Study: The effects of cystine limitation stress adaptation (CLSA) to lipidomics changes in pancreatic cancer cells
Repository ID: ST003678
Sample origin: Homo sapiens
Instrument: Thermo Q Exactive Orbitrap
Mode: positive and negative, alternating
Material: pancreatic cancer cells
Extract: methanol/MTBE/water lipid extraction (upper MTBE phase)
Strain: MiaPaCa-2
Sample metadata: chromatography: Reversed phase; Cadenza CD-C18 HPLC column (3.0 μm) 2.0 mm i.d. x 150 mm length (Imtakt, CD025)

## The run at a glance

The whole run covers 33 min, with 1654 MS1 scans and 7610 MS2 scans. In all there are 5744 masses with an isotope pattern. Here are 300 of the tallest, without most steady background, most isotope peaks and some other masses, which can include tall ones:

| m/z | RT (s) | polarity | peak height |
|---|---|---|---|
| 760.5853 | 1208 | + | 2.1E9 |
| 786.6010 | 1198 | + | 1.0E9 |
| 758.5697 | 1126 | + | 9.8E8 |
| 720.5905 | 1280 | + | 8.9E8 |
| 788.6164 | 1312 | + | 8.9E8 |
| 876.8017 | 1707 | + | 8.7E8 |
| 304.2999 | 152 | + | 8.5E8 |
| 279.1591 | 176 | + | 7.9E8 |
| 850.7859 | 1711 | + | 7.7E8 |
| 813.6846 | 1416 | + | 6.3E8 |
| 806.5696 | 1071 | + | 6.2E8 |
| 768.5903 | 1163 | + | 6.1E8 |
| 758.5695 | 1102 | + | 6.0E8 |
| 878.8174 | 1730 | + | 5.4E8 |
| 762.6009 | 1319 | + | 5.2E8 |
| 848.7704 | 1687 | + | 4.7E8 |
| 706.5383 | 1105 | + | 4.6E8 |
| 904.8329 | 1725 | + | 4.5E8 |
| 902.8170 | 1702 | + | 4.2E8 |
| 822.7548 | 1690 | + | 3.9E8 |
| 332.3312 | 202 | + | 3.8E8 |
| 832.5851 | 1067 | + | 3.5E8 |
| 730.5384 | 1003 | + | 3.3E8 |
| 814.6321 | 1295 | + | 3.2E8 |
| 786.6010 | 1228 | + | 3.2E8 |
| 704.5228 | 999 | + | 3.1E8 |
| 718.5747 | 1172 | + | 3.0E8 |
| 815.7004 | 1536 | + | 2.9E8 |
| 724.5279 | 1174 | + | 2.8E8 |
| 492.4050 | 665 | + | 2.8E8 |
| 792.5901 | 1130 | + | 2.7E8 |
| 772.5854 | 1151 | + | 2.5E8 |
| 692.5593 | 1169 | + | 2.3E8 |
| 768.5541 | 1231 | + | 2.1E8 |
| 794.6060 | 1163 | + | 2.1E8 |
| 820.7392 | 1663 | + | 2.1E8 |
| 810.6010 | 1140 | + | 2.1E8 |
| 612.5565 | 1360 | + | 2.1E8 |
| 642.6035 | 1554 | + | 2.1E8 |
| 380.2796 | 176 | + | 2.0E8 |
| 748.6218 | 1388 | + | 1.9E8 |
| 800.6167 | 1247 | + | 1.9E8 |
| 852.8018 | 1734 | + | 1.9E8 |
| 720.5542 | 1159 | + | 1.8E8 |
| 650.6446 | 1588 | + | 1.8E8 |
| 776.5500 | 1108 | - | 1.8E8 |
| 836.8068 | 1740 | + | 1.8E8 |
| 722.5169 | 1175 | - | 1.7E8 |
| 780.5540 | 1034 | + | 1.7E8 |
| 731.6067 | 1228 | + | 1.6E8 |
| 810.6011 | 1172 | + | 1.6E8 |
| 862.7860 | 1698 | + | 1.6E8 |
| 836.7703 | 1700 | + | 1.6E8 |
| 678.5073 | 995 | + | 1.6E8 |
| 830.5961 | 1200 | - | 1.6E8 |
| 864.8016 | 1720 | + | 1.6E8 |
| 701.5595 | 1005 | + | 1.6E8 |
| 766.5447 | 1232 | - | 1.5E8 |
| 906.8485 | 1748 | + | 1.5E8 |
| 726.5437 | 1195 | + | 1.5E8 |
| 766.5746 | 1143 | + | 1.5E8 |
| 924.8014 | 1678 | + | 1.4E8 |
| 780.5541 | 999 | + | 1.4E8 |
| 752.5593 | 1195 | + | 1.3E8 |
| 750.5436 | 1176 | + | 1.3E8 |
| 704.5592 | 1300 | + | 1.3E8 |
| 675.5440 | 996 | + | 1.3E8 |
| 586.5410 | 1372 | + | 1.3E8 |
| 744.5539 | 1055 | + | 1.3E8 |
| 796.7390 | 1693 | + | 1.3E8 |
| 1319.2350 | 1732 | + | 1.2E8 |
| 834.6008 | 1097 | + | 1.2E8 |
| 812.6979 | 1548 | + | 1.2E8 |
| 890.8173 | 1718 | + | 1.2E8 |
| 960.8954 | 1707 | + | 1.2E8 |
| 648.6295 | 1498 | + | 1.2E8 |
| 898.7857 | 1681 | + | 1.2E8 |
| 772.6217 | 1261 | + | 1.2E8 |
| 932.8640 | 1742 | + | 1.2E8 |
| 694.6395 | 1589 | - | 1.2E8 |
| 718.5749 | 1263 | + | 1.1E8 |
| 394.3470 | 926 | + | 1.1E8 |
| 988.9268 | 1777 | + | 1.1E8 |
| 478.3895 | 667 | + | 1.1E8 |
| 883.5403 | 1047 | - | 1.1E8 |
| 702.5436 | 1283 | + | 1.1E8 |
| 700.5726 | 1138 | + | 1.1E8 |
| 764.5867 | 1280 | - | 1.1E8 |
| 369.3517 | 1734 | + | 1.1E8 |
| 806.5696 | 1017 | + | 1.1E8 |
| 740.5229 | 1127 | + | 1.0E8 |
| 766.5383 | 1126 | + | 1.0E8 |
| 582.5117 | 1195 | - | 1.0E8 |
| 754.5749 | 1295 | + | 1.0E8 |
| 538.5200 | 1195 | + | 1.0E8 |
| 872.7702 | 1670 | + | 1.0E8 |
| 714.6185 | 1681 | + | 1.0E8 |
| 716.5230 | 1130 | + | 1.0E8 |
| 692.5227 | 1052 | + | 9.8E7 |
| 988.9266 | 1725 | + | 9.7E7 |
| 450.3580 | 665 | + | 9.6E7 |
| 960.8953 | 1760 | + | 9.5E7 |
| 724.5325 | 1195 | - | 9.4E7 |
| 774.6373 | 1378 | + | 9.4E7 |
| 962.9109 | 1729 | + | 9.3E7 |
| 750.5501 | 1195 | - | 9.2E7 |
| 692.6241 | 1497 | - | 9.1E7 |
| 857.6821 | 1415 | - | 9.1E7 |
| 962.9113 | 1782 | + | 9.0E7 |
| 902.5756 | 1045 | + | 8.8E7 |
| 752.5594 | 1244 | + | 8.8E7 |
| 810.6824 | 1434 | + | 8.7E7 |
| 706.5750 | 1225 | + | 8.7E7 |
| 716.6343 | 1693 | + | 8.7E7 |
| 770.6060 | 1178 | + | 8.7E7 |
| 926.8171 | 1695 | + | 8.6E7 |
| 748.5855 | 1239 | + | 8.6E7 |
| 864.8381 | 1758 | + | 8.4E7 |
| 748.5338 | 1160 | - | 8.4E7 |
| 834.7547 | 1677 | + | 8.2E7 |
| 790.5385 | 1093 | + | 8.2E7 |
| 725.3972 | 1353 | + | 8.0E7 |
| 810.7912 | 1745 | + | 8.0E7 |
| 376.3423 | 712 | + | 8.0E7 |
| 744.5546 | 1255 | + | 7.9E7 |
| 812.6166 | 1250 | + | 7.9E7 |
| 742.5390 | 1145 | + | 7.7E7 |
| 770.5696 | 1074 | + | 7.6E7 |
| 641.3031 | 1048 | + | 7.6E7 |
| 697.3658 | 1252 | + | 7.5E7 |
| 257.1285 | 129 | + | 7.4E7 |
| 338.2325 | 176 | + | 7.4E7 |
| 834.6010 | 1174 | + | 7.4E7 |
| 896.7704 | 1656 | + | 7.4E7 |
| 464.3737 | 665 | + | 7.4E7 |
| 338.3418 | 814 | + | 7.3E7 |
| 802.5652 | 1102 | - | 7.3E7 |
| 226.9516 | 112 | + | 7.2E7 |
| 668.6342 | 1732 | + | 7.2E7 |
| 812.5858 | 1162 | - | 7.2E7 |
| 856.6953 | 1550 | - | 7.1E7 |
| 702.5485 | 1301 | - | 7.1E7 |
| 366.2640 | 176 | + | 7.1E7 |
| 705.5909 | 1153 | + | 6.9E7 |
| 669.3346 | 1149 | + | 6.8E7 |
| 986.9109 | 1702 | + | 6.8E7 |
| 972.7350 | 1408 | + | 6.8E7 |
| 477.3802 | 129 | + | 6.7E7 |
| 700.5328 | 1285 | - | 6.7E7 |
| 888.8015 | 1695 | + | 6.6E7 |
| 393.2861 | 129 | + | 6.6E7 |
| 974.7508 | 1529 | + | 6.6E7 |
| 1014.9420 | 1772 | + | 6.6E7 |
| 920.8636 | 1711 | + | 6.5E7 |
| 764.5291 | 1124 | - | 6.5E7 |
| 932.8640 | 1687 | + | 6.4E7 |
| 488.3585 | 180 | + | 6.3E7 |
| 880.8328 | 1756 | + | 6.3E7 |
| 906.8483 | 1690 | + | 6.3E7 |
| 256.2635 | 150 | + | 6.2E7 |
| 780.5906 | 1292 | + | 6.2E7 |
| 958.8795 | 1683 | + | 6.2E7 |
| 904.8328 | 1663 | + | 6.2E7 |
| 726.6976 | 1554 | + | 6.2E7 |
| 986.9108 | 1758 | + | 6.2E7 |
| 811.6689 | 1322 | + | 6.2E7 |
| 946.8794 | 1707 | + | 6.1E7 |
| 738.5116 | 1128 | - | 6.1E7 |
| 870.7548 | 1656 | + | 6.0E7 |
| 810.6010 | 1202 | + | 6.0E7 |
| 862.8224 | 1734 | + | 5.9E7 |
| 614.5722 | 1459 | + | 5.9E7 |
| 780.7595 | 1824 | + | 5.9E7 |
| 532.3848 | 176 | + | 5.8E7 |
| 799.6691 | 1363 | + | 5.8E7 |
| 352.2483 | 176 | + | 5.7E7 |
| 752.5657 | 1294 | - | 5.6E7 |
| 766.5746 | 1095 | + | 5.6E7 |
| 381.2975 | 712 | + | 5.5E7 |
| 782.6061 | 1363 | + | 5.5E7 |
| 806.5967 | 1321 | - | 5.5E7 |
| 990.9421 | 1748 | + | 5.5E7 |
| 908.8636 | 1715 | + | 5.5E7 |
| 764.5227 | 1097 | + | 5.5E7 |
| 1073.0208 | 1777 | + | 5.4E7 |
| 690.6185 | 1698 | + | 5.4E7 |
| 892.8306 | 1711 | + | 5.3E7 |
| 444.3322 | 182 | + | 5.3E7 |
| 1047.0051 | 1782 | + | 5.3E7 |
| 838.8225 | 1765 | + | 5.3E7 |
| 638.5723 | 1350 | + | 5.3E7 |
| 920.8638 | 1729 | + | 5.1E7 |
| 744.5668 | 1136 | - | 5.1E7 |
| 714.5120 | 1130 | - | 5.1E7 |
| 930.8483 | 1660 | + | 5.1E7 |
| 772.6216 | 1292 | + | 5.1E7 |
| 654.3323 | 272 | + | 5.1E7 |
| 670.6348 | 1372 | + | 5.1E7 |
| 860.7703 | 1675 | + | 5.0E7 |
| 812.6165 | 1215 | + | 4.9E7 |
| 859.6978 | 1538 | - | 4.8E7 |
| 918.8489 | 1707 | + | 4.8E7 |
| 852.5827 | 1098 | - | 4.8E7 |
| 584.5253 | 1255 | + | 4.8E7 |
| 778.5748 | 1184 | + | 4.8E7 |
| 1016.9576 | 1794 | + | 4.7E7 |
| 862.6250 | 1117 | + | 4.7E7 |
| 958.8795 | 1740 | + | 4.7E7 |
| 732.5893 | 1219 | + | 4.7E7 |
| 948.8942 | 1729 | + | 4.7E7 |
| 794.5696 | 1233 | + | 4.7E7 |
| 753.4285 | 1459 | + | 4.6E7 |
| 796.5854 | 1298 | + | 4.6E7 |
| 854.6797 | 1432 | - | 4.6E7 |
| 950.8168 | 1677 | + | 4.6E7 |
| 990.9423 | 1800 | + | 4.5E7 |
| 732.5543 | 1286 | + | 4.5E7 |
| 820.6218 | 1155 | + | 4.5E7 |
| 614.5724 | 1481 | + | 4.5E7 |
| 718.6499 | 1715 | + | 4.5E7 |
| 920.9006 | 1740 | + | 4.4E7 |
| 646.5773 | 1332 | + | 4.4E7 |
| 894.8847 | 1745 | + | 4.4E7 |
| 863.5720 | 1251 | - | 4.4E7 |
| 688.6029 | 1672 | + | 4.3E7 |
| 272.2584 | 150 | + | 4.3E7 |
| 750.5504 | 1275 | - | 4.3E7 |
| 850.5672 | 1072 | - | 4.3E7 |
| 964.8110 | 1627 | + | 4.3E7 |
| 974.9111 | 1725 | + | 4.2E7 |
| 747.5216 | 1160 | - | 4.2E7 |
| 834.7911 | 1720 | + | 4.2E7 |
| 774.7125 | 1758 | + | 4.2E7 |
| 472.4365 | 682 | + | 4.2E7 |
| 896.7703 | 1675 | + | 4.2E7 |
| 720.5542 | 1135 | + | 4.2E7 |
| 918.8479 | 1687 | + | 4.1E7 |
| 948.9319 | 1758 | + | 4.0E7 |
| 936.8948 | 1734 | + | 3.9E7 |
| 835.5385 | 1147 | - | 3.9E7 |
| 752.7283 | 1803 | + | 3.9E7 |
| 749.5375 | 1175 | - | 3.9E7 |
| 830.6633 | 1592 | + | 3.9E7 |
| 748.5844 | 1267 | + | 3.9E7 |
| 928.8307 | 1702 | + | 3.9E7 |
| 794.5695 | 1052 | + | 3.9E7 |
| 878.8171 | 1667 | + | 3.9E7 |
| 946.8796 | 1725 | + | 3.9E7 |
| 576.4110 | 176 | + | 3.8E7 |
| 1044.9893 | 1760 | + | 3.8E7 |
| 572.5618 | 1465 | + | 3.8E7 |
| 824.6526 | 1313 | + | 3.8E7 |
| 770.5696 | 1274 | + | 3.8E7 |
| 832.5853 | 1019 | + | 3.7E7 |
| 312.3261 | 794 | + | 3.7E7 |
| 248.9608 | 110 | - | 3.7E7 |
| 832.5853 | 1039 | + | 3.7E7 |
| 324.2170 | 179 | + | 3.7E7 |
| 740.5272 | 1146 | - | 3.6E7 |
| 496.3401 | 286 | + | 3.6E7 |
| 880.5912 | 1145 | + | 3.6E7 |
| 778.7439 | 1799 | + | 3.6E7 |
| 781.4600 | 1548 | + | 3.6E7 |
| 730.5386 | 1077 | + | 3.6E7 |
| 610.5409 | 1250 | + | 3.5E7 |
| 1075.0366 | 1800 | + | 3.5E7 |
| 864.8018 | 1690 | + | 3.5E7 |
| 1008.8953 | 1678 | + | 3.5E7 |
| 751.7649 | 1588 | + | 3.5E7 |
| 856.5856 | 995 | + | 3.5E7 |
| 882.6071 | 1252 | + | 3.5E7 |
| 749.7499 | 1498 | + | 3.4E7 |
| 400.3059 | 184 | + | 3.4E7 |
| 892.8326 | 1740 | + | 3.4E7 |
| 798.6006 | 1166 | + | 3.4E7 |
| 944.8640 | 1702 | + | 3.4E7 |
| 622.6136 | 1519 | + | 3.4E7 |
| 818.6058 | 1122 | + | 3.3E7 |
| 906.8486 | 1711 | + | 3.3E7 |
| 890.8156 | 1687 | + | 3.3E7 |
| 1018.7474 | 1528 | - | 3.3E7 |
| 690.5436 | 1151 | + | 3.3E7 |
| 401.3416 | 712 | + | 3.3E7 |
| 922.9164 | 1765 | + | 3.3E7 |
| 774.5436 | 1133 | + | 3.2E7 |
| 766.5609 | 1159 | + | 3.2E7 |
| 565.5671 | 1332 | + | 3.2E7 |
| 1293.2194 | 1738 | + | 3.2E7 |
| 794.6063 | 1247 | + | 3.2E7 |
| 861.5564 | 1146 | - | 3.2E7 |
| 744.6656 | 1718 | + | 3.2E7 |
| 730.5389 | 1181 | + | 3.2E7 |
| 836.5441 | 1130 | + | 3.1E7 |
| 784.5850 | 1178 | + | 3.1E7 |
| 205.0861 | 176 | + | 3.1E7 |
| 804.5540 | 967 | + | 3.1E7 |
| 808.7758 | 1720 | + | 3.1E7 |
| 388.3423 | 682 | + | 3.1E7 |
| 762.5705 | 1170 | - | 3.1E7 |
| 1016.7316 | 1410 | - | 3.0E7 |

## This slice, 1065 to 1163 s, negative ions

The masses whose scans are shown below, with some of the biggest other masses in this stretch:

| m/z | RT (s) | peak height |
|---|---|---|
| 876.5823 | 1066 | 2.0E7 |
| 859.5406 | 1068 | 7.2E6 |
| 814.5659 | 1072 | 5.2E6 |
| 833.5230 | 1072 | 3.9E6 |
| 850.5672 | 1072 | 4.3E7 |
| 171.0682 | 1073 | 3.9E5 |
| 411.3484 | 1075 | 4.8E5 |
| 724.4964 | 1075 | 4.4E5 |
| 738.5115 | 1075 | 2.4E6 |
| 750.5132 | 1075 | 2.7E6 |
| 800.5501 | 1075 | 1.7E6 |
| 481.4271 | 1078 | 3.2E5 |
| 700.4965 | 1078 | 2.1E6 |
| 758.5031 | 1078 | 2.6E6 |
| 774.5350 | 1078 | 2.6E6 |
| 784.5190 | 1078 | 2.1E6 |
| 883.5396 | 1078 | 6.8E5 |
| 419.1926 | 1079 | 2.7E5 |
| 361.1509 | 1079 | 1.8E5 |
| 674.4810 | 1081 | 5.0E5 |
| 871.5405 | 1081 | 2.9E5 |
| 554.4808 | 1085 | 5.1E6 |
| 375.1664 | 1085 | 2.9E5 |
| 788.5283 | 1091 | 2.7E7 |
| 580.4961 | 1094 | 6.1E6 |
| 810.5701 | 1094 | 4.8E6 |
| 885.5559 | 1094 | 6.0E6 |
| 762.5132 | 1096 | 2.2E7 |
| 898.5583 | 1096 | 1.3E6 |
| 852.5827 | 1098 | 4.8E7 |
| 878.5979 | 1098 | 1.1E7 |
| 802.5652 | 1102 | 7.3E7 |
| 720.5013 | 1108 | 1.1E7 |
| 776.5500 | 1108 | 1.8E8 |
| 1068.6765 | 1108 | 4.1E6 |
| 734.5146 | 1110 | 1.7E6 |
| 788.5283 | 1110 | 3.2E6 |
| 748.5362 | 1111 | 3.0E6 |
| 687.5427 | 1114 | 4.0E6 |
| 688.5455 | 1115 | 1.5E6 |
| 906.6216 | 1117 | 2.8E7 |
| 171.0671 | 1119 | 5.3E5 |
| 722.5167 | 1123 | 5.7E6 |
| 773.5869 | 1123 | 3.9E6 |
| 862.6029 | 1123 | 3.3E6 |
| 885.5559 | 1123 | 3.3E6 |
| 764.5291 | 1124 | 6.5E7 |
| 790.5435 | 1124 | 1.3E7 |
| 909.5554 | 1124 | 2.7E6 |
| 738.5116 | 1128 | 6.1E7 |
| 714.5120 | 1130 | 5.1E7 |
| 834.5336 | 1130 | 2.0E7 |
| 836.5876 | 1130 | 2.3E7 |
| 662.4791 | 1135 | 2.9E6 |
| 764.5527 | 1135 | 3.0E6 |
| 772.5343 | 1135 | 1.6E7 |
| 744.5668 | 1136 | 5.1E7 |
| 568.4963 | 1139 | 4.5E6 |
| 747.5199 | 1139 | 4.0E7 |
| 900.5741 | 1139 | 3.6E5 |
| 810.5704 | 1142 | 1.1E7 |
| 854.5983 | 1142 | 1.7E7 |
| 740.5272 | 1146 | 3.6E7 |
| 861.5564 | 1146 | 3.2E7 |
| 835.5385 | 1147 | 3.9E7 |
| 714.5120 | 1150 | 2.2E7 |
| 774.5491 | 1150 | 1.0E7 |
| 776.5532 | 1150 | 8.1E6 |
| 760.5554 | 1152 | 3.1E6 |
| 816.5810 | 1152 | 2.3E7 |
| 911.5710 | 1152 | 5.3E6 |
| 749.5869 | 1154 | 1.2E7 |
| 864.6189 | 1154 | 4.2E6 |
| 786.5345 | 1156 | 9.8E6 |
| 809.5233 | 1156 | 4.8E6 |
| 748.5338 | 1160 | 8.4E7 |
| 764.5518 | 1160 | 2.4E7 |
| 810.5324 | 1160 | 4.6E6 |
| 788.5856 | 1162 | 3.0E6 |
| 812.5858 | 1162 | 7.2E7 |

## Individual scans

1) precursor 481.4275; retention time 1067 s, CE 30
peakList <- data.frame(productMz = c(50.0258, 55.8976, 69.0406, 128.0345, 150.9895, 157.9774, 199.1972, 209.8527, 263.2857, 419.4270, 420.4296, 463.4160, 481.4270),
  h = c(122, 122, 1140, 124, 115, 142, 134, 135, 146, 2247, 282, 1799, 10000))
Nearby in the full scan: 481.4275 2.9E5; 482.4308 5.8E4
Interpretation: The ion is C30H57O4-. This scan alone may not settle the call. (p = 0.93).
Peaks: 419.4270 = C29H55O- loss of CH2O3; 463.4160 = C30H55O3- loss of H2O; 481.4270 = C30H57O4- precursor
Chance of each structure for C30H58O4 [M-H]-: Equisetolic acid, O=C(O)CCCCCCCCCCCCCCCCCCCCCCCCCCCCC(=O)O (0.16); 13,14-Dimethyloctacosanedioic acid, CC(CCCCCCCCCCCCCC(=O)O)C(C)CCCCCCCCCCCC(=O)O (0.09); 2-ethyl-2,3-dihexylhexadecanedioic acid, CCCCCCC(CCCCCCCCCCCCC(=O)O)C(CC)(CCCCCC)C(=O)O (0.05); other (0.70)

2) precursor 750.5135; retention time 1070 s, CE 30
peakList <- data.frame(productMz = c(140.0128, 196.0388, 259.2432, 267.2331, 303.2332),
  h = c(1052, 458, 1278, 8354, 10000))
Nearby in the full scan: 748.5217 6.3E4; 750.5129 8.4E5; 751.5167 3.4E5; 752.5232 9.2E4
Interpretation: Ion C42H73NO8P-, likely [M-H]- of C42H74NO8P; structure open. (p = 0.99). Likely class: Glycerophospholipids.
Peaks: 140.0128 = C2H7NO4P-; 196.0388 = C5H11NO5P-; 259.2432 = C19H31-; 267.2331 = C17H31O2-; 303.2332 = C20H31O2-

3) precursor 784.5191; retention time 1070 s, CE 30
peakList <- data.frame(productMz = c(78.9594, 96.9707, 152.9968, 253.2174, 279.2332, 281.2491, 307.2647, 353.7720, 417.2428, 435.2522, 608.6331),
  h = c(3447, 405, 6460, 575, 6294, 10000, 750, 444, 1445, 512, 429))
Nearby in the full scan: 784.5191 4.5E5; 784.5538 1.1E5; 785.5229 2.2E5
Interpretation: The ion is C42H75NO10P-. (p = 0.99). Likely class: Glycerophospholipids.
Peaks: 78.9594 = O3P-; 96.9707 = H2O4P-; 152.9968 = C3H6O5P-; 253.2174 = C16H29O2-; 279.2332 = C18H31O2-; 281.2491 = C18H33O2-; 307.2647 = C20H35O2-; 435.2522 = C21H40O7P-

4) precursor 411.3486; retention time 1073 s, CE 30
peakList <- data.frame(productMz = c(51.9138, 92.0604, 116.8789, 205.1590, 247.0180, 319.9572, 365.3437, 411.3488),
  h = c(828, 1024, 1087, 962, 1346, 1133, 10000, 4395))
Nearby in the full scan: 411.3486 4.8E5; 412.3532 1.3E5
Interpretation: The ion is C25H47O4-. (p = 1.00).
Peaks: 205.1590 = C14H21O-; 365.3437 = C24H45O2- loss of CH2O2; 411.3488 = C25H47O4- precursor

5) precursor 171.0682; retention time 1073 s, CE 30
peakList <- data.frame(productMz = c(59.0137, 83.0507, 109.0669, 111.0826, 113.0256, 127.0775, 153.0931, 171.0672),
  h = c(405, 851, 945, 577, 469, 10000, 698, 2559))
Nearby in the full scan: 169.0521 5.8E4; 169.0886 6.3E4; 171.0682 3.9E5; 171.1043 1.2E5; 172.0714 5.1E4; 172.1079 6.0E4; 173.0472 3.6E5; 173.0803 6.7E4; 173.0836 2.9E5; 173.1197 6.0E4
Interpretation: Ion C8H11O4-, likely [M-H]- of C8H12O4; structure open. (p = 0.78).
Peaks: 59.0137 = C2H3O2-; 83.0507 = C5H7O- loss of C3H4O3; 109.0669 = C7H9O- loss of CH2O3; 127.0775 = C7H11O2- loss of CO2; 171.0672 = C8H11O4- precursor

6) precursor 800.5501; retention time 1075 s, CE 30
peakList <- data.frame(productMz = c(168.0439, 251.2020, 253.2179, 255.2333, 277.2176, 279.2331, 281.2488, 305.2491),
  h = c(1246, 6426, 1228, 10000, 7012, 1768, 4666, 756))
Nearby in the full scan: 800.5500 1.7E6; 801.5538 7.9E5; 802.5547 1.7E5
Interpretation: Tentative composition C43H79NO10P-. (p = 0.88). Likely class: Glycerophospholipids.
Peaks: 168.0439 = C4H11NO4P-; 251.2020 = C16H27O2-; 253.2179 = C16H29O2-; 255.2333 = C16H31O2-; 277.2176 = C18H29O2-; 279.2331 = C18H31O2-; 281.2488 = C18H33O2-; 305.2491 = C20H33O2-

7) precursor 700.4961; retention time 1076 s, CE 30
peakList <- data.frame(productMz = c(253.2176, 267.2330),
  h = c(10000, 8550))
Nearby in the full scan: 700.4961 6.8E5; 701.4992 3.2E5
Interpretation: phosphatidylethanolamine; PE 16:1_17:1; C38H72NO8P; [M-H]-. Chain lengths come from the fragments; sn-positions and double-bond positions are open.
Peaks: 253.2176 = C16H29O2-; 267.2330 = C17H31O2-

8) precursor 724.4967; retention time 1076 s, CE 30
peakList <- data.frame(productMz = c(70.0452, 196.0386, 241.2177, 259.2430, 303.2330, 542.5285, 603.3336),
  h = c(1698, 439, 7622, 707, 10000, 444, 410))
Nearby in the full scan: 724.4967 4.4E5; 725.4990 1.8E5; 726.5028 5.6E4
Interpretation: PE 15:0_20:4, C40H72NO8P, [M-H]-; phosphatidylethanolamine by its class-specific fragments.
Peaks: 196.0386 = C5H11NO5P-; 241.2177 = C15H29O2-; 259.2430 = C19H31-; 303.2330 = C20H31O2-

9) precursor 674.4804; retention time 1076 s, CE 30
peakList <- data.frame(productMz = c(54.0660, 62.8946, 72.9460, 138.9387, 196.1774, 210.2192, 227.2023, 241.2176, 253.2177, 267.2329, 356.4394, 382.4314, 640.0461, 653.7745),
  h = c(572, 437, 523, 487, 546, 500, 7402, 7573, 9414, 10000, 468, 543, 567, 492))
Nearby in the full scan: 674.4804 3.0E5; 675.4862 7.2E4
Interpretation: Ion C36H69NO8P-, likely [M-H]- of C36H70NO8P; structure open. (p = 0.96). Likely class: Glycerophospholipids.
Peaks: 227.2023 = C14H27O2-; 241.2176 = C15H29O2-; 253.2177 = C16H29O2-; 267.2329 = C17H31O2-

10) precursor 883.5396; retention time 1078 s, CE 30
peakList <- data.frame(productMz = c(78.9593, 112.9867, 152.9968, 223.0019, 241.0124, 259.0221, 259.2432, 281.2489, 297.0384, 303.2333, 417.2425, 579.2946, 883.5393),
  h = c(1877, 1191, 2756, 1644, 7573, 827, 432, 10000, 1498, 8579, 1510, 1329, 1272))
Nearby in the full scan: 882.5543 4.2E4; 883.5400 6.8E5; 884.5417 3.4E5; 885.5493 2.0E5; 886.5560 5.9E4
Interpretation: phosphatidylinositol; PI 18:1_20:4; C47H81O13P; [M-H]-.
Peaks: 78.9593 = O3P-; 152.9968 = C3H6O5P-; 223.0019 = C6H8O7P-; 241.0124 = C6H10O8P-; 259.0221 = C6H12O9P-; 259.2432 = C19H31-; 281.2489 = C18H33O2-; 297.0384 = C9H14O9P-; 303.2333 = C20H31O2-; 579.2946 = C27H48O11P-; 883.5393 = C47H80O13P- precursor

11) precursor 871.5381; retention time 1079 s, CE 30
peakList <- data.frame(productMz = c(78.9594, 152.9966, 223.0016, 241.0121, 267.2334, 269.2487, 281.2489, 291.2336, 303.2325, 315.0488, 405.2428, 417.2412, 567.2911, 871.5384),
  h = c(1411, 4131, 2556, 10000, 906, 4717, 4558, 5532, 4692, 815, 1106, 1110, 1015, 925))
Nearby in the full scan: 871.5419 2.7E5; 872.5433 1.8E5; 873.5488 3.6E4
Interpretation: phosphatidylinositol; PI 37:4; C46H81O13P; [M-H]-. Sum composition; the individual chains are not resolved.
Peaks: 78.9594 = O3P-; 152.9966 = C3H6O5P-; 223.0016 = C6H8O7P-; 241.0121 = C6H10O8P-; 267.2334 = C17H31O2-; 269.2487 = C17H33O2-; 281.2489 = C18H33O2-; 291.2336 = C19H31O2-; 303.2325 = C20H31O2-; 315.0488 = C9H16O10P-; 417.2412 = C21H38O6P-; 871.5384 = C46H80O13P- precursor

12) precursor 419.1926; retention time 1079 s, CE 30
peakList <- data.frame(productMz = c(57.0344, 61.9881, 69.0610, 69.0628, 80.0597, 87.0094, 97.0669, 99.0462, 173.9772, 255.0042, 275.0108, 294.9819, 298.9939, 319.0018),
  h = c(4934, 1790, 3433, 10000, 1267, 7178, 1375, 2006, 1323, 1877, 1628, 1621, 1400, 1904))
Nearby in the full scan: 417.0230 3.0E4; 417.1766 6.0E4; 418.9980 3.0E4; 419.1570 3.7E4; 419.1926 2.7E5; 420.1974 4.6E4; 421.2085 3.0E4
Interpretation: Tentative composition C19H31O10-. Some main peaks are unassigned, so the spectrum may be mixed.

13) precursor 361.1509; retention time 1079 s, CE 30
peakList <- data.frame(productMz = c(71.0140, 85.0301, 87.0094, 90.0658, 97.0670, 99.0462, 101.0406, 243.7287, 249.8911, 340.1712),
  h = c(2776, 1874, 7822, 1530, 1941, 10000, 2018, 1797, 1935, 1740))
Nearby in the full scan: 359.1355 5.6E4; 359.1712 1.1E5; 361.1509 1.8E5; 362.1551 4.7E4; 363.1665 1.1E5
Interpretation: Low-mass fragments fit 87.0094 C3H3O3-, 85.0301 C4H5O2-, 71.0140 C3H3O2-. No confident formula. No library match.

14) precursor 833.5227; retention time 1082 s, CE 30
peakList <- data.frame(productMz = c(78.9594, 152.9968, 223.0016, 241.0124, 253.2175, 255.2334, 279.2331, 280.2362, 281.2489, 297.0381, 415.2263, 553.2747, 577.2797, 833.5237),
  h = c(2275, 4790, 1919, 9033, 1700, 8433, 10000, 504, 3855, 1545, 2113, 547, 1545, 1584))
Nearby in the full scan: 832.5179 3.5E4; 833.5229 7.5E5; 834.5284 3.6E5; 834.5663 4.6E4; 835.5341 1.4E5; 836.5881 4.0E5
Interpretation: phosphatidylinositol; PI 16:0_18:2; C43H79O13P; [M-H]-. Chain lengths come from the fragments; sn-positions and double-bond positions are open.
Peaks: 78.9594 = O3P-; 152.9968 = C3H6O5P-; 223.0016 = C6H8O7P-; 241.0124 = C6H10O8P-; 253.2175 = C16H29O2-; 255.2334 = C16H31O2-; 279.2331 = C18H31O2-; 281.2489 = C18H33O2-; 297.0381 = C9H14O9P-; 415.2263 = C21H36O6P-; 577.2797 = C27H46O11P-; 833.5237 = C43H78O13P- precursor

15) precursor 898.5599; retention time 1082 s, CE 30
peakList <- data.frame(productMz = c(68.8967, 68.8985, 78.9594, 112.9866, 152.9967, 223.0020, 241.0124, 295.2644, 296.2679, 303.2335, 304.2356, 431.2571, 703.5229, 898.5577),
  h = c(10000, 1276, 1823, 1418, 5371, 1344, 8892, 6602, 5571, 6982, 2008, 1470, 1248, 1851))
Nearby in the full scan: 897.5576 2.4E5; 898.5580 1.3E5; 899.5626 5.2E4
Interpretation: Tentative composition C51H81NO10P-. (p = 0.58).
Peaks: 78.9594 = O3P-; 152.9967 = C3H6O5P-; 223.0020 = C6H8O7P-; 241.0124 = C6H10O8P-; 295.2644 = C19H35O2-; 303.2335 = C20H31O2-; 431.2571 = C22H40O6P-; 703.5229 = C46H72O3P-; 898.5577 = C51H81NO10P- precursor

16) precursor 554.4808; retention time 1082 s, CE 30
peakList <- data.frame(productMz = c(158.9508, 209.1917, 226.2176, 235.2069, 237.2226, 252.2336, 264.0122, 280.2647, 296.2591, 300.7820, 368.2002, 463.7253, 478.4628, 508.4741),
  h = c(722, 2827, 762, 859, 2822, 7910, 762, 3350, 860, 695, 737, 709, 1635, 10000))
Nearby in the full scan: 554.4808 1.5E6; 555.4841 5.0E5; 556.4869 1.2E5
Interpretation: The ion is C33H64NO5-. (p = 1.00). Likely class: Sphingolipids.
Peaks: 209.1917 = C14H25O-; 226.2176 = C14H28NO-; 235.2069 = C16H27O-; 237.2226 = C16H29O-; 252.2336 = C16H30NO-; 280.2647 = C18H34NO-; 296.2591 = C18H34NO2-; 478.4628 = C31H60NO2- loss of C2H4O3; 508.4741 = C32H62NO3- loss of CH2O2

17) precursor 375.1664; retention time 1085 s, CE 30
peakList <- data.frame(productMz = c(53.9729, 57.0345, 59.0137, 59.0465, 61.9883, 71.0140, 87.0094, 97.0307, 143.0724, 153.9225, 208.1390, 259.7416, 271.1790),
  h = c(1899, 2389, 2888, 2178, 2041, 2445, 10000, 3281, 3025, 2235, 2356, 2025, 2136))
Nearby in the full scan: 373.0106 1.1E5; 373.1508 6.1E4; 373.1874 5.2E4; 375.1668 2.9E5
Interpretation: Tentative composition C17H27O9-. (p = 0.78).
Peaks: 57.0345 = C3H5O-; 59.0137 = C2H3O2-; 71.0140 = C3H3O2-; 87.0094 = C3H3O3-; 143.0724 = C7H11O3-

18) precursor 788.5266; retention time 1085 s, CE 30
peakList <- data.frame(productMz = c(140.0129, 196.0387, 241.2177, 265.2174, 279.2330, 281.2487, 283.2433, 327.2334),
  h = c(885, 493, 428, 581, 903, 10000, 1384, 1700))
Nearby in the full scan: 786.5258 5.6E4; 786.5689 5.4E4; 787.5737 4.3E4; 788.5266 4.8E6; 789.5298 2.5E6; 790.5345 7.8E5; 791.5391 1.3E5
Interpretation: phosphatidylethanolamine; PE 18:1_22:6; C45H76NO8P; [M-H]-. Double-bond positions are not determined.
Peaks: 140.0129 = C2H7NO4P-; 196.0387 = C5H11NO5P-; 241.2177 = C15H29O2-; 265.2174 = C17H29O2-; 279.2330 = C18H31O2-; 281.2487 = C18H33O2-; 283.2433 = C21H31-; 327.2334 = C22H31O2-

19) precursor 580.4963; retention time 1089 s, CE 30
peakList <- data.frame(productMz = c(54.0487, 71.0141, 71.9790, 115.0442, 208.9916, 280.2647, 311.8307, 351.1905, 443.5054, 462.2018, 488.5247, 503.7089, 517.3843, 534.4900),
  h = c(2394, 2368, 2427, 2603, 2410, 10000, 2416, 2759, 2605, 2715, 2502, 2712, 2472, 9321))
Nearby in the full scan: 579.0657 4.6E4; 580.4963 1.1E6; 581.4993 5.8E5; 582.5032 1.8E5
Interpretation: Tentative composition C35H66NO5-.

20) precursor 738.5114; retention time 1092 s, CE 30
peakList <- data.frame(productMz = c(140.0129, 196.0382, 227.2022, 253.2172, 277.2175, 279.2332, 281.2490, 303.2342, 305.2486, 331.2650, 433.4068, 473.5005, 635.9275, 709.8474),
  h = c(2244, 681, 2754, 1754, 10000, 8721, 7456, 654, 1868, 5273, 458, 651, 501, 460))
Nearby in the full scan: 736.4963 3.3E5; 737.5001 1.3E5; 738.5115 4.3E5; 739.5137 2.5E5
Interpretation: PE 36:4, C41H74NO8P, [M-H]-; phosphatidylethanolamine by its class-specific fragments.
Peaks: 140.0129 = C2H7NO4P-; 196.0382 = C5H11NO5P-; 227.2022 = C14H27O2-; 253.2172 = C16H29O2-; 277.2175 = C18H29O2-; 279.2332 = C18H31O2-; 281.2490 = C18H33O2-; 303.2342 = C20H31O2-; 305.2486 = C20H33O2-; 331.2650 = C22H35O2-; 433.4068 = C29H53O2-

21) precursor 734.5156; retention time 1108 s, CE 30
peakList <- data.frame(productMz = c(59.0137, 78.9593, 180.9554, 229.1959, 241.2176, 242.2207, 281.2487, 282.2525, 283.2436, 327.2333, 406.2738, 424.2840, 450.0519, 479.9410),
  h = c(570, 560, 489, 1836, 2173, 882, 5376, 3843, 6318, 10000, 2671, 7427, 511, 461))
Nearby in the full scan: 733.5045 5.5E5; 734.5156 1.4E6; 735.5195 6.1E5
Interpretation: Low-mass fragments fit 59.0137 C2H3O2-. No confident formula. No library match. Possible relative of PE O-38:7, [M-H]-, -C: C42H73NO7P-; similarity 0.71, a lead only.

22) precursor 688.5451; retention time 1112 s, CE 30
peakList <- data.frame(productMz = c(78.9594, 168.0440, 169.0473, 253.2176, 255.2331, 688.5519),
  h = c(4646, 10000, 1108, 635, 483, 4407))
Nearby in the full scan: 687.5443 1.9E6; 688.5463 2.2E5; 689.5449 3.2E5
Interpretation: Tentatively the lipid SM 33:1;O2 (C38H77N2O6P, [M-H]-). What was isolated is the M+1 isotope of that ion. (p = 0.59)

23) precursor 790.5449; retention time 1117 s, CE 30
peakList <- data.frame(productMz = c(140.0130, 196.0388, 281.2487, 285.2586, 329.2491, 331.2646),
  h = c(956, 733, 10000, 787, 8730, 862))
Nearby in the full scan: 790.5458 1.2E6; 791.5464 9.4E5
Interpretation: Ion C45H77NO8P-, likely [M-H]- of C45H78NO8P; structure open. (p = 0.94). Likely class: Glycerophospholipids.
Peaks: 196.0388 = C5H11NO5P-; 281.2487 = C18H33O2-; 285.2586 = C21H33-; 329.2491 = C22H33O2-; 331.2646 = C22H35O2-

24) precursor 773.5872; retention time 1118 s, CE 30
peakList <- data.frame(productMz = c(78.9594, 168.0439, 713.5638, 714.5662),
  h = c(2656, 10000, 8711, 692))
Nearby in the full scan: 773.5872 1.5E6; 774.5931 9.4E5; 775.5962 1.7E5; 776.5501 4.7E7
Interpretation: Ion C42H82N2O8P-, likely [M+HCOO]- of C41H81N2O6P; structure open. (p = 0.93). Likely class: Sphingolipids.
Peaks: 78.9594 = O3P-; 168.0439 = C4H11NO4P-; 713.5638 = C40H78N2O6P- loss of C2H4O2

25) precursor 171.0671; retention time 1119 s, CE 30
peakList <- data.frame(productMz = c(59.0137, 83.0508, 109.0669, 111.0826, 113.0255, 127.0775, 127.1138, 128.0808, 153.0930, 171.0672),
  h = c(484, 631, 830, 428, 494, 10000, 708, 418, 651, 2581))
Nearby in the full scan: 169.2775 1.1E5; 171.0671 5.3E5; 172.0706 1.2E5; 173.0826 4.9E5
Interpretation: Ion C8H11O4-, likely [M-H]- of C8H12O4; structure open. (p = 0.78).
Peaks: 59.0137 = C2H3O2-; 83.0508 = C5H7O- loss of C3H4O3; 109.0669 = C7H9O- loss of CH2O3; 113.0255 = C5H5O3- loss of C3H6O; 127.0775 = C7H11O2- loss of CO2; 171.0672 = C8H11O4- precursor

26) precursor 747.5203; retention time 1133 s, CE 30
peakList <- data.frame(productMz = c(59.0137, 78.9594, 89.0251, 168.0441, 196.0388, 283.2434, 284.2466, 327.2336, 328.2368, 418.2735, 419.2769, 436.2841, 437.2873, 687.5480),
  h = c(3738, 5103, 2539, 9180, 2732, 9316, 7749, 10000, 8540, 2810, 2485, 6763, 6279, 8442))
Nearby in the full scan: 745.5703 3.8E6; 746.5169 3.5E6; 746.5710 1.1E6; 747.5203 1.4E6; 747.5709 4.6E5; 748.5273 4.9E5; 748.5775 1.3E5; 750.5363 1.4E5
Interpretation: Tentative composition C40H76O10P-. The call may need more than this one scan. (p = 0.66).
Peaks: 59.0137 = C2H3O2-; 78.9594 = O3P-; 89.0251 = C3H5O3-; 196.0388 = C9H8O5-•; 283.2434 = C21H31-; 327.2336 = C22H31O2-; 436.2841 = C25H40O6-•

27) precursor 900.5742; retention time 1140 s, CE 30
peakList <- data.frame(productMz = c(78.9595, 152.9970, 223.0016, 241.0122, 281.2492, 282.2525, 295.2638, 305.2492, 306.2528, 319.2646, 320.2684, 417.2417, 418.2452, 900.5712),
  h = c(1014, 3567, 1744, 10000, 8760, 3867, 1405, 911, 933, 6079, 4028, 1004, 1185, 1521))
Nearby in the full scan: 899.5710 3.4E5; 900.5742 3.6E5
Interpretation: Tentatively the lipid PI 39:4 (C48H85O13P, [M-H]-). What was isolated is the M+1 isotope of that ion. (p = 0.65)

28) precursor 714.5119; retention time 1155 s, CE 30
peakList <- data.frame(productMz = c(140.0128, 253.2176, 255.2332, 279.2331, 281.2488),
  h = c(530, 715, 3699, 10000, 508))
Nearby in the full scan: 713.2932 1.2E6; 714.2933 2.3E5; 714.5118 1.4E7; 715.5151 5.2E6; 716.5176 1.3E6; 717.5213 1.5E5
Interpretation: PE 16:0_18:2, C39H74NO8P, [M-H]-; phosphatidylethanolamine by its class-specific fragments. Chain lengths come from the fragments; sn-positions and double-bond positions are open.
Peaks: 140.0128 = C2H7NO4P-; 253.2176 = C16H29O2-; 255.2332 = C16H31O2-; 279.2331 = C18H31O2-; 281.2488 = C18H33O2-

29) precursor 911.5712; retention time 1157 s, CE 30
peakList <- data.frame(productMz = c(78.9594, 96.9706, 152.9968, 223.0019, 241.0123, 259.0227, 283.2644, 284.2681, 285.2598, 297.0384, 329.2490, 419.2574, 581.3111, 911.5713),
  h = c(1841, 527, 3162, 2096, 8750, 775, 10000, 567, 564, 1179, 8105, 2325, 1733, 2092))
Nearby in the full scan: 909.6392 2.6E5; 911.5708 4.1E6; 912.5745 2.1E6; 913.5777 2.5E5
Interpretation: [M-H]- of PI 18:0_22:5, C49H85O13P (rule-based lipid annotation). Double-bond positions are not determined.
Peaks: 78.9594 = O3P-; 96.9706 = H2O4P-; 152.9968 = C3H6O5P-; 223.0019 = C6H8O7P-; 241.0123 = C6H10O8P-; 259.0227 = C6H12O9P-; 283.2644 = C18H35O2-; 285.2598 = C21H33-; 297.0384 = C9H14O9P-; 329.2490 = C22H33O2-; 419.2574 = C21H40O6P-; 581.3111 = C27H50O11P-; 911.5713 = C49H84O13P- precursor

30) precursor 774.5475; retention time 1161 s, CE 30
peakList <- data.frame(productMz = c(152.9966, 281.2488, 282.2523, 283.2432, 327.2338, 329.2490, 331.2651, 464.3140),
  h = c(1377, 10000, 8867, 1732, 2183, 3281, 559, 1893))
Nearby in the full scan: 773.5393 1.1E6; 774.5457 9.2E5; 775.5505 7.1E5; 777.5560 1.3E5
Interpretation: Tentatively the lipid PE O-40:7 (C45H78NO7P, [M-H]-). (p = 0.67).
Peaks: 152.9966 = C3H6O5P-; 281.2488 = C18H33O2-; 283.2432 = C21H31-; 327.2338 = C22H31O2-; 329.2490 = C22H33O2-; 331.2651 = C22H35O2-; 464.3140 = C23H47NO6P-

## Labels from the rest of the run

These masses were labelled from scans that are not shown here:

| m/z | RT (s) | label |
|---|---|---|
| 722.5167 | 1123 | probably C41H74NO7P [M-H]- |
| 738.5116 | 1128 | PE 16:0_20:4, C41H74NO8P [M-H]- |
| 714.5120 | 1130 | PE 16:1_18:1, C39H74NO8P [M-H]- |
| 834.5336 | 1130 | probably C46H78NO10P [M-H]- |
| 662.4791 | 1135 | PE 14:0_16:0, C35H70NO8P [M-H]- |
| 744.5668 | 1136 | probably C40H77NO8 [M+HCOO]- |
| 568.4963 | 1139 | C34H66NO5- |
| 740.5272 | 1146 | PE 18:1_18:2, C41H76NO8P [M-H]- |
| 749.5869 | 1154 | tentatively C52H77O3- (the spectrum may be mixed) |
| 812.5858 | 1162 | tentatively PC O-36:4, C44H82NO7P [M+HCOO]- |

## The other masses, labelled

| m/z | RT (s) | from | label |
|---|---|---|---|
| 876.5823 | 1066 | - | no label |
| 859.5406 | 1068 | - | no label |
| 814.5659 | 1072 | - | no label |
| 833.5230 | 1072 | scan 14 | PI 16:0_18:2, C43H79O13P [M-H]- |
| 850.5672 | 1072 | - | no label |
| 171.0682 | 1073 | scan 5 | probably C8H12O4 [M-H]- |
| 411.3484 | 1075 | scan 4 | C25H47O4- |
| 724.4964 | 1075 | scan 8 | PE 15:0_20:4, C40H72NO8P [M-H]- |
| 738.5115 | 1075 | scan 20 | PE 36:4, C41H74NO8P [M-H]- |
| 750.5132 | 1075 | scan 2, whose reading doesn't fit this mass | no label |
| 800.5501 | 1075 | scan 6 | tentatively C43H79NO10P- |
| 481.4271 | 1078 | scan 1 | probably C30H57O4- |
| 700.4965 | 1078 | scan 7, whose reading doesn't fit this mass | no label |
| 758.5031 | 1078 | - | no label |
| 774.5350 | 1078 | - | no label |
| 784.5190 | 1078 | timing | probably [M+HCOO]- of the molecule that gives 738.5115 (PE 36:4) |
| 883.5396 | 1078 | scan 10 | PI 18:1_20:4, C47H81O13P [M-H]- |
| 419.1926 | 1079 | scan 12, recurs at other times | tentatively C19H31O10- (the spectrum may be mixed) (perhaps background, or a peak's tail) |
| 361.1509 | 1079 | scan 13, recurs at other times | no label (perhaps background, or a peak's tail) |
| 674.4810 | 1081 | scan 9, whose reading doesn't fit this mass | no label |
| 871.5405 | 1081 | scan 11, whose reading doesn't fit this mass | no label |
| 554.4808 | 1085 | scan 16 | C33H64NO5- |
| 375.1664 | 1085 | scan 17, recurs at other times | tentatively C17H27O9- (perhaps background, or a peak's tail) |
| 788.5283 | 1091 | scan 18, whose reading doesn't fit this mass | no label |
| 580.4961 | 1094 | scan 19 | tentatively C35H66NO5- |
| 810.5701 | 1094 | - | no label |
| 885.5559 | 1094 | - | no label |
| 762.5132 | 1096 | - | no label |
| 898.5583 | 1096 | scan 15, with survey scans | probably an isotope peak of 897.5558, and not the ion that its scan alone suggests |
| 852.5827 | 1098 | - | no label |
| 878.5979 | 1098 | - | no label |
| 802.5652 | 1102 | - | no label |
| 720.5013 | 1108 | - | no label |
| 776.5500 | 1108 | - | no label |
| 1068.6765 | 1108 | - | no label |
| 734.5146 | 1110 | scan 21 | no label |
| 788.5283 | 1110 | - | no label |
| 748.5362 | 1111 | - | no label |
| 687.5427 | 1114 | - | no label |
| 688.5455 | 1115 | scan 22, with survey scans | probably an isotope peak of 687.5427 |
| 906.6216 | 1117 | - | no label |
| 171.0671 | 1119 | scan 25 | probably C8H12O4 [M-H]- |
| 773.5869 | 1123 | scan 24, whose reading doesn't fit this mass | no label |
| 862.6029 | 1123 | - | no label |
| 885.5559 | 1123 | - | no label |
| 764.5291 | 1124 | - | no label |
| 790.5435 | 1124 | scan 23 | probably C45H78NO8P [M-H]- |
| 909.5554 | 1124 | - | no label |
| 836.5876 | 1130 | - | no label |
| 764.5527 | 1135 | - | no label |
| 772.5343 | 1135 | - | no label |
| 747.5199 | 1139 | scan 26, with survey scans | probably an isotope peak of 746.5166, and not the ion that its scan alone suggests |
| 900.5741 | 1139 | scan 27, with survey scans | probably an isotope peak of 899.5717 |
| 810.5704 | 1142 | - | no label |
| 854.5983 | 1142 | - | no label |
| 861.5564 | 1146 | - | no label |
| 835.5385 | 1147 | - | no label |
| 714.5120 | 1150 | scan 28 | PE 16:0_18:2, C39H74NO8P [M-H]- |
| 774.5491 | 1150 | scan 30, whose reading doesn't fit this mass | no label |
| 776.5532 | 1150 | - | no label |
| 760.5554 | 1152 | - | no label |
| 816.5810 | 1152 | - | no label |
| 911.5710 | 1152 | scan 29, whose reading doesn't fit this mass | no label |
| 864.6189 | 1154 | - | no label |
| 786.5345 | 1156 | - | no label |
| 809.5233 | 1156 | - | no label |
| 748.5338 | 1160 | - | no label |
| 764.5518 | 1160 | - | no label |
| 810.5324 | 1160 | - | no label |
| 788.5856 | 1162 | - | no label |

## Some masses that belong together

- At 1075 s, 2 masses probably come from one molecule, PE 36:4 (C41H74NO8P): 738.5115 [M-H]- and 784.5190 [M+HCOO]-.